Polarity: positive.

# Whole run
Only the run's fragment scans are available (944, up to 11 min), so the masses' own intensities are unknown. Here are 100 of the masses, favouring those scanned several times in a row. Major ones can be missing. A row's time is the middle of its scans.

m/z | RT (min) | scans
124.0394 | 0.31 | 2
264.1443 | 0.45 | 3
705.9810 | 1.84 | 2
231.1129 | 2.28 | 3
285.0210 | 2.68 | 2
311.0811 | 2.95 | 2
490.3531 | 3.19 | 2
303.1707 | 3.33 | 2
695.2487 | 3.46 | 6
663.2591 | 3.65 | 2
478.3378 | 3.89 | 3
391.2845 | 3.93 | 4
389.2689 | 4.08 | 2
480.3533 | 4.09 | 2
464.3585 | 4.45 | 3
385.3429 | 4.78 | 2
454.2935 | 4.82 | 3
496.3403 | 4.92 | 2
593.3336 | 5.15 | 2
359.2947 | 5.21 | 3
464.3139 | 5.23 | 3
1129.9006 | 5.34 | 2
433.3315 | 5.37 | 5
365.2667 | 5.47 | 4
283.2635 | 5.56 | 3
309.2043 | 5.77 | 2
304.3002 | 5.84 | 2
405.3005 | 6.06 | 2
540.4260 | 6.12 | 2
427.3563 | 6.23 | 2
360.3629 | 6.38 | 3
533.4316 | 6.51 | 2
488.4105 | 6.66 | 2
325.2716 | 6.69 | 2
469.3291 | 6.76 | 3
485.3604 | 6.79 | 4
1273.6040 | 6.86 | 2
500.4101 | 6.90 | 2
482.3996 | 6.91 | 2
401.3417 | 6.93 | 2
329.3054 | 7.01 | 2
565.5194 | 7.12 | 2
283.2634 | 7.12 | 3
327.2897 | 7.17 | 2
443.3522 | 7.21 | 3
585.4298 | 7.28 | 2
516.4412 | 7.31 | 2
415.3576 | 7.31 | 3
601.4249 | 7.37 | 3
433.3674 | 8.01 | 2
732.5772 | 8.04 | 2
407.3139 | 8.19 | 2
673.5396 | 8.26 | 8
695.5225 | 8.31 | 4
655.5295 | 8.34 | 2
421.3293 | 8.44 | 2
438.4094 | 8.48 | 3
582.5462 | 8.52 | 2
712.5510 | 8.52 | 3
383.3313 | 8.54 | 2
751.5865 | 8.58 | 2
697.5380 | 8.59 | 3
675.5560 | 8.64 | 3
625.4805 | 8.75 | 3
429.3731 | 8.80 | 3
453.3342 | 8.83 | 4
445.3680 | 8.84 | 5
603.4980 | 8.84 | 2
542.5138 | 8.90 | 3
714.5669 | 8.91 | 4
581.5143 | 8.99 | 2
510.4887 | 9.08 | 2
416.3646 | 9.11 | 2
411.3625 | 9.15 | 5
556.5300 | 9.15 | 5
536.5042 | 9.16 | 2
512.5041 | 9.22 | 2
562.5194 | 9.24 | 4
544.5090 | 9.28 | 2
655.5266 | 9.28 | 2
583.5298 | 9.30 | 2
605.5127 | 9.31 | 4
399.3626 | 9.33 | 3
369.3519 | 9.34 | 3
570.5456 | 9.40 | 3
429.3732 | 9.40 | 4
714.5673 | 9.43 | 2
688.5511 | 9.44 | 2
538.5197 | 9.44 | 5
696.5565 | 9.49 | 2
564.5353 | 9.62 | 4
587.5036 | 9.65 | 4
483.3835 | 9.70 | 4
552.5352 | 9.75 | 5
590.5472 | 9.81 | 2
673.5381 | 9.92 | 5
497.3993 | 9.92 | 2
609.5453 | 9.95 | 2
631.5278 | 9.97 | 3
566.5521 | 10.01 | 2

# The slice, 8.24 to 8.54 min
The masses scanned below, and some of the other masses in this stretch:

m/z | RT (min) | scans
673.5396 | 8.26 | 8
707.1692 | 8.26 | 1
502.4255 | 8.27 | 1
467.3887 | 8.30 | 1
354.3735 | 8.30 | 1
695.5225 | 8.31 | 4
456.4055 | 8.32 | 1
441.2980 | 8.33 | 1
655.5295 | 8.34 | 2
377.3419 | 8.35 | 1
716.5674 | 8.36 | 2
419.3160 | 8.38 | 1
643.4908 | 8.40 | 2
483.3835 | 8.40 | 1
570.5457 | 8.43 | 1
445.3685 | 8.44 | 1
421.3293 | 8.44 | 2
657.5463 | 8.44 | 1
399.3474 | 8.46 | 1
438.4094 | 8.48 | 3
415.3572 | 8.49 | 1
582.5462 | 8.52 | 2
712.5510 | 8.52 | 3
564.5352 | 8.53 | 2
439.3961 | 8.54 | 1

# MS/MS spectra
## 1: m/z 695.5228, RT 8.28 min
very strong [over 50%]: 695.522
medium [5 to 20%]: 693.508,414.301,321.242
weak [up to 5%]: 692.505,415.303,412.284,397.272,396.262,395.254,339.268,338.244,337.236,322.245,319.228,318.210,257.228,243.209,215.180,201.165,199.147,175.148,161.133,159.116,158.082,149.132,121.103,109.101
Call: Tentative composition C42H72NaO6+. A better scan would help confirm this.

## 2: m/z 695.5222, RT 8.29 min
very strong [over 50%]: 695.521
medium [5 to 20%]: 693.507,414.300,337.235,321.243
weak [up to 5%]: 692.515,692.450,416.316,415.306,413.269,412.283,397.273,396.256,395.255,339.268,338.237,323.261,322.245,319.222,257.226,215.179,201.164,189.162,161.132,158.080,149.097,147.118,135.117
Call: Tentative composition C42H72NaO6+. A better scan would help confirm this.

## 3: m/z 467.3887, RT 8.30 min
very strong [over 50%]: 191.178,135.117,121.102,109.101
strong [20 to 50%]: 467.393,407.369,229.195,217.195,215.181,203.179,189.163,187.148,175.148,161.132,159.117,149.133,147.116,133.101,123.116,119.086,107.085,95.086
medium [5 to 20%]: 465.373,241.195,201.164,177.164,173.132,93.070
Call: Ion formula C32H51O2+; adduct and structure open. Class: Prenol lipids.
Peak formulas, by exact mass:
  m/z 93.070 C7H9+
  m/z 95.086 C7H11+
  m/z 107.085 C8H11+
  m/z 109.101 C8H13+
  m/z 119.086 C9H11+
  m/z 121.102 C9H13+
  m/z 123.116 C9H15+
  m/z 133.101 C10H13+
  m/z 135.117 C10H15+
  m/z 149.133 C11H17+
  m/z 159.117 C12H15+
  m/z 161.132 C12H17+
  m/z 173.132 C13H17+
  m/z 175.148 C13H19+
  m/z 177.164 C13H21+
  m/z 187.148 C14H19+
  m/z 189.163 C14H21+
  m/z 201.164 C15H21+
  m/z 203.179 C15H23+
  m/z 217.195 C16H25+
  m/z 229.195 C17H25+
  m/z 241.195 C18H25+
  m/z 467.393 precursor

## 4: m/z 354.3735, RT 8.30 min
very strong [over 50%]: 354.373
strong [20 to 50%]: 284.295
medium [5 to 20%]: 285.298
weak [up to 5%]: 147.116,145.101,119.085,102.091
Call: Likely formula C23H47NO ([M+H]+, ion C23H48NO+). Class: Fatty Acyls.
Chance of each structure for C23H47NO [M+H]+:
  5% amylamine-C18:0, CCCCCCCCCCCCCCCCCC(=O)NCCCCC
  4% CCCCCNC(=O)CCCCCCCCCCCCCCC(C)C (in silico)
  4% N-(3-methylbutyl)octadecanamide, CCCCCCCCCCCCCCCCCC(=O)NCCC(C)C
  3% CCCCCCCCCCCCCCCCCC(=O)NCC(C)CC (in silico)
  84% something else
Peak formulas, by exact mass:
  m/z 102.091 C5H12NO+
  m/z 284.295 C18H38NO+ loss of C5H10
  m/z 354.373 precursor

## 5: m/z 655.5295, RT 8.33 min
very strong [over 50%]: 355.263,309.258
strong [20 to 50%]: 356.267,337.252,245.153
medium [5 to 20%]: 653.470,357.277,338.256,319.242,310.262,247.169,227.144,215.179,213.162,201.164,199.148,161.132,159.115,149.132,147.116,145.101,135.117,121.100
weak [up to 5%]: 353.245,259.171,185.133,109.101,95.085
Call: Likely formula C42H70O5 ([M+H]+, ion C42H71O5+). Class: Steroids and steroid derivatives.
Chance of each structure for C42H70O5 [M+H]+:
  19% 12-keto lithocholic acid-oleic acid, CCCCCCCCC=CCCCCCCCC(=O)OC1CCC2(C)C(CCC3C2CC(=O)C2(C)C(C(C)CCC(=O)O)CCC32)C1 (in silico)
  81% something else
Peak formulas, by exact mass:
  m/z 95.085 C7H11+
  m/z 109.101 C8H13+
  m/z 121.100 C9H13+
  m/z 135.117 C10H15+
  m/z 145.101 C11H13+
  m/z 147.116 C11H15+
  m/z 149.132 C11H17+
  m/z 161.132 C12H17+
  m/z 185.133 C14H17+
  m/z 199.148 C15H19+
  m/z 201.164 C15H21+
  m/z 215.179 C16H23+
  m/z 227.144 C16H19O+
  m/z 247.169 C16H23O2+
  m/z 309.258 C23H33+
  m/z 319.242 C24H31+
  m/z 337.252 C24H33O+
  m/z 355.263 C24H35O2+

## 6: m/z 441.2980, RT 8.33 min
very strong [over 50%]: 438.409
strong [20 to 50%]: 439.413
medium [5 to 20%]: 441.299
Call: Ion formula C26H42NaO4+; adduct and structure open. Another ion of the same compound would help confirm this. Much of the strong signal is not assigned to this ion.

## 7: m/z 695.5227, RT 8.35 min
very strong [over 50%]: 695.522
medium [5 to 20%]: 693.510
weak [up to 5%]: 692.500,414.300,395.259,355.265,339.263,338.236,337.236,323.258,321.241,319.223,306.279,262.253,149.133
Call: Tentative composition C42H72NaO6+. A better scan would help confirm this.

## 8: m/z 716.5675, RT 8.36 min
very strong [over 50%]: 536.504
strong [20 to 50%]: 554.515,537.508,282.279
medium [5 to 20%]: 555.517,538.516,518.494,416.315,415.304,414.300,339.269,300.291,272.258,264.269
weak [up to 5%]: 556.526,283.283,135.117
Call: Likely formula C40H77NO9 ([M+H]+, ion C40H78NO9+). Class: Sphingolipids.
Peak formulas, by exact mass:
  m/z 135.117 C10H15+
  m/z 264.269 C18H34N+
  m/z 272.258 C16H34NO2+
  m/z 282.279 C18H36NO+
  m/z 300.291 C18H38NO2+
  m/z 339.269 C24H35O+
  m/z 518.494 C34H64NO2+
  m/z 536.504 C34H66NO3+
  m/z 554.515 C34H68NO4+

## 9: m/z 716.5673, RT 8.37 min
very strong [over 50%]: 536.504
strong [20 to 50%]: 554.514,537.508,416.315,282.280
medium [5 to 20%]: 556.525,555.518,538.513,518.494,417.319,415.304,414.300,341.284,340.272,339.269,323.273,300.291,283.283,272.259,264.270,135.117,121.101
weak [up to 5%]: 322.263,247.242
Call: Likely formula C40H77NO9 ([M+H]+, ion C40H78NO9+).
Peak formulas, by exact mass:
  m/z 121.101 C9H13+
  m/z 135.117 C10H15+
  m/z 247.242 C18H31+
  m/z 264.270 C18H34N+
  m/z 272.259 C16H34NO2+
  m/z 282.280 C18H36NO+
  m/z 323.273 C24H35+
  m/z 339.269 C24H35O+
  m/z 341.284 C24H37O+
  m/z 415.304 C23H43O6+
  m/z 518.494 C34H64NO2+
  m/z 536.504 C34H66NO3+
  m/z 554.514 C34H68NO4+

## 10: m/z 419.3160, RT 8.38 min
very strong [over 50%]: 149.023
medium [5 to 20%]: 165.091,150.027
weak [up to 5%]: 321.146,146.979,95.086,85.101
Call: Likely formula C26H42O4 ([M+H]+, ion C26H43O4+). Class: Benzene and substituted derivatives.
Chance of each structure for C26H42O4 [M+H]+:
  7% Diisononyl phthalate, CC(C)CCCCCCOC(=O)c1ccccc1C(=O)OCCCCCCC(C)C
  6% Maxacalcitol, C=C1C(=CC=C2CCCC3(C)C2CCC3C(C)OCCC(C)(C)O)CC(O)CC1O
  4% Octyl decyl phthalate, CCCCCCCCCCOC(=O)c1ccccc1C(=O)OCCCCCCCC
  83% something else
Peak formulas, by exact mass:
  m/z 85.101 C6H13+
  m/z 95.086 C7H11+
  m/z 149.023 C8H5O3+
  m/z 165.091 C10H13O2+

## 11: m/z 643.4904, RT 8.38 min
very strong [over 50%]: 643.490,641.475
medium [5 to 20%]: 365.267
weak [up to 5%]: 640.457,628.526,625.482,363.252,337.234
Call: Tentative composition C38H68NaO6+.

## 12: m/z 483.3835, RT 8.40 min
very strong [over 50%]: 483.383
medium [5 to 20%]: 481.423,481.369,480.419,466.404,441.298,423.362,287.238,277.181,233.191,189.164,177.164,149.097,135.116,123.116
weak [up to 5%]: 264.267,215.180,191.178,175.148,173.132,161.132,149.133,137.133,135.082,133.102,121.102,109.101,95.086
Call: Likely formula C32H50O3 ([M+H]+, ion C32H51O3+). Class: Prenol lipids.
Chance of each structure for C32H50O3 [M+H]+:
  16% CC(=O)OC1CCC2(C)C(CCC3(C)C2C(=O)C=C2C4C(C)C(C)CCC4(C)CCC23C)C1(C)C
  9% CC(=O)OC1CCC2(C)C(CCC3(C)C2C(=O)C=C2C4CC(C)(C)CCC4(C)CCC23C)C1(C)C
  4% CC(=O)OC1CCC2(C)C3=CC(=O)C4C5CC(C)(C)CCC5(C)CCC4(C)C3(C)CCC2C1(C)C
  4% CC(=O)OC1CCC2(C)C(CCC3(C)C2C(=O)C=C2C4C(C(C)C)CCC4(C)CCC23C)C1(C)C
  67% something else
Peak formulas, by exact mass:
  m/z 95.086 C7H11+
  m/z 109.101 C8H13+
  m/z 121.102 C9H13+
  m/z 123.116 C9H15+
  m/z 133.102 C10H13+
  m/z 135.116 C10H15+
  m/z 137.133 C10H17+
  m/z 149.097 C10H13O+
  m/z 149.133 C11H17+
  m/z 161.132 C12H17+
  m/z 173.132 C13H17+
  m/z 175.148 C13H19+
  m/z 177.164 C13H21+
  m/z 189.164 C14H21+
  m/z 215.180 C16H23+
  m/z 233.191 C16H25O+
  m/z 277.181 C17H25O3+
  m/z 287.238 C20H31O+
  m/z 423.362 C30H47O+ loss of C2H4O2
  m/z 483.383 precursor

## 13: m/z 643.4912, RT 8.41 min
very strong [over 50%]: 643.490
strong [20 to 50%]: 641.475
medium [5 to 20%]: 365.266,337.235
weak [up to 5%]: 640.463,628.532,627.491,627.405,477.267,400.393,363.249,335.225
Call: Tentative composition C38H68NaO6+.

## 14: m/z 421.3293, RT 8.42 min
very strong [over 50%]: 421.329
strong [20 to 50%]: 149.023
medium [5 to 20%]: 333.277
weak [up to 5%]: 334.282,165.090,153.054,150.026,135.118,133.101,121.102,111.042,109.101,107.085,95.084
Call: Ion formula C24H46NaO4+; adduct and structure open. Another ion of the same compound would help confirm this.

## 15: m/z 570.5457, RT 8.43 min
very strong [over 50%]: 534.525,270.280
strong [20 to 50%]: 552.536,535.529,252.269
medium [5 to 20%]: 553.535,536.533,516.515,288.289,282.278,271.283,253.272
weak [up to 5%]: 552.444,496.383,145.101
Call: Likely formula C35H71NO4 ([M+H]+, ion C35H72NO4+). Class: Sphingolipids.
Peak formulas, by exact mass:
  m/z 145.101 C11H13+
  m/z 252.269 C17H34N+
  m/z 270.280 C17H36NO+
  m/z 282.278 C18H36NO+
  m/z 288.289 C17H38NO2+
  m/z 516.515 C35H66NO+ loss of 3 H2O
  m/z 534.525 C35H68NO2+ loss of 2 H2O
  m/z 552.536 C35H70NO3+ loss of H2O

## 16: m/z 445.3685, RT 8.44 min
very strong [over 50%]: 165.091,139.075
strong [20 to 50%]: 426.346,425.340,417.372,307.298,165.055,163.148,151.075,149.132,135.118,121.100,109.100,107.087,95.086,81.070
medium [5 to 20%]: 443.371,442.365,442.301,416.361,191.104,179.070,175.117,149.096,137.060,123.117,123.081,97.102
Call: Ion formula C29H49O3+; adduct and structure open.
Peak formulas, by exact mass:
  m/z 81.070 C6H9+
  m/z 95.086 C7H11+
  m/z 97.102 C7H13+
  m/z 107.087 C8H11+
  m/z 109.100 C8H13+
  m/z 121.100 C9H13+
  m/z 123.081 C8H11O+
  m/z 123.117 C9H15+
  m/z 137.060 C8H9O2+
  m/z 139.075 C8H11O2+
  m/z 149.096 C10H13O+
  m/z 149.132 C11H17+
  m/z 151.075 C9H11O2+
  m/z 163.148 C12H19+
  m/z 165.055 C9H9O3+
  m/z 165.091 C10H13O2+
  m/z 179.070 C10H11O3+
  m/z 417.372 C28H49O2+ loss of CO

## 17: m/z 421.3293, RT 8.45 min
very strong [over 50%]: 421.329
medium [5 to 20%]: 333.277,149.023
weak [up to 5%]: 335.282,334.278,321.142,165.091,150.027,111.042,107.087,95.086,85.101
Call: Likely formula C24H46O4 ([M+Na]+, ion C24H46NaO4+). Another ion of the same compound would help confirm this.
Peak formulas, by exact mass:
  m/z 85.101 C6H13+
  m/z 95.086 C7H11+
  m/z 111.042 C4H8NaO2+
  m/z 165.091 C10H13O2+
  m/z 333.277 C20H38NaO2+ loss of C4H8O2
  m/z 421.329 precursor

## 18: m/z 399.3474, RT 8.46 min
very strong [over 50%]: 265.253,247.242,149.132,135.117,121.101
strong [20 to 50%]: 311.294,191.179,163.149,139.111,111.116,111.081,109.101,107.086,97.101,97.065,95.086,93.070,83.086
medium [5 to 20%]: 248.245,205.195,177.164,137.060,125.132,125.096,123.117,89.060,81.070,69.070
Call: Elutes with scan 17, and the two masses fit one molecule, C24H46O4, as [M+Na]+ there and [M+H]+ here. So this ion is probably C24H47O4+.
Peak formulas, by exact mass:
  m/z 69.070 C5H9+
  m/z 81.070 C6H9+
  m/z 83.086 C6H11+
  m/z 93.070 C7H9+
  m/z 95.086 C7H11+
  m/z 97.065 C6H9O+
  m/z 97.101 C7H13+
  m/z 107.086 C8H11+
  m/z 109.101 C8H13+
  m/z 111.081 C7H11O+
  m/z 111.116 C8H15+
  m/z 121.101 C9H13+
  m/z 123.117 C9H15+
  m/z 125.096 C8H13O+
  m/z 125.132 C9H17+
  m/z 135.117 C10H15+
  m/z 137.060 C8H9O2+
  m/z 139.111 C9H15O+
  m/z 149.132 C11H17+
  m/z 163.149 C12H19+
  m/z 177.164 C13H21+
  m/z 191.179 C14H23+
  m/z 205.195 C15H25+
  m/z 265.253 C18H33O+
  m/z 311.294 C20H39O2+ loss of C4H8O2

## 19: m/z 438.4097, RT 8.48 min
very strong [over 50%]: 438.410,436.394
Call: Tentative composition C31H52N+. Another ion of the same compound would help confirm this.

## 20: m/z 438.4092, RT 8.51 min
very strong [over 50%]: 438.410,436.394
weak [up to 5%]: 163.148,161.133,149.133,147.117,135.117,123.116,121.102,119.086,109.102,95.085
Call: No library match. Tentative formulas, best first: C31H52N+, score 0.78. Assuming C31H52N+: assigned ions: 163.148 C12H19+, 161.133 C12H17+, 149.133 C11H17+, 147.117 C11H15+, 135.117 C10H15+, 123.116 C9H15+, 121.102 C9H13+, 119.086 C9H11+, 109.102 C8H13+, 95.085 C7H11+.

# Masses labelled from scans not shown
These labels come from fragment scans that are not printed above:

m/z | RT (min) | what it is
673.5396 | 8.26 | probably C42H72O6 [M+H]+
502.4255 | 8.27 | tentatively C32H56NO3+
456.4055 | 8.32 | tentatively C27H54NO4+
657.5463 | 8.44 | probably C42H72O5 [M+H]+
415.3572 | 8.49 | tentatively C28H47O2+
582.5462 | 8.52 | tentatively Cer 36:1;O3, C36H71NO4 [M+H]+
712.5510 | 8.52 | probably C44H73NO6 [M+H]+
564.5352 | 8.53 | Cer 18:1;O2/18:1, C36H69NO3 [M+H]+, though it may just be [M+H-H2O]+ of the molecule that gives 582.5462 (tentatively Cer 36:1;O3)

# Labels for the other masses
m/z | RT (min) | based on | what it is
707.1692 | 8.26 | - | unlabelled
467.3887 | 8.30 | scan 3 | C32H51O2+
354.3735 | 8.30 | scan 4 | probably C23H47NO [M+H]+
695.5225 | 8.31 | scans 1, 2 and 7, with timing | probably [M+Na]+ of the molecule that gives 673.5396 (C42H72O6)
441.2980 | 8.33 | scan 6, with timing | probably [M+Na]+ of the molecule that gives 419.3160 (C26H42O4)
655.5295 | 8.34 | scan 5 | probably C42H70O5 [M+H]+
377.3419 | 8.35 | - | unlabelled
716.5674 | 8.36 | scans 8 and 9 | probably C40H77NO9 [M+H]+
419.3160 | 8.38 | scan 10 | probably C26H42O4 [M+H]+
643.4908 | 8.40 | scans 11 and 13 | tentatively C38H68NaO6+
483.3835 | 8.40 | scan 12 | probably C32H50O3 [M+H]+
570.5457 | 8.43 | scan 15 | probably C35H71NO4 [M+H]+
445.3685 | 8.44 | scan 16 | C29H49O3+
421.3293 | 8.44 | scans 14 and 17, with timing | probably [M+Na]+ of the molecule that gives 399.3474 (C24H46O4)
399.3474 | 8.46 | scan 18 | probably C24H46O4 [M+H]+
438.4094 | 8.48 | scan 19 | tentatively C31H52N+
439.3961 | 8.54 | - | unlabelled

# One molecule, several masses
- At 8.26 min, 2 masses probably come from one molecule, C42H72O6: 673.5396 [M+H]+ and 695.5225 [M+Na]+.
- At 8.38 min, 2 masses probably come from one molecule, C26H42O4: 419.3160 [M+H]+ and 441.2980 [M+Na]+.
- At 8.46 min, 2 masses probably come from one molecule, C24H46O4: 399.3474 [M+H]+ and 421.3293 [M+Na]+.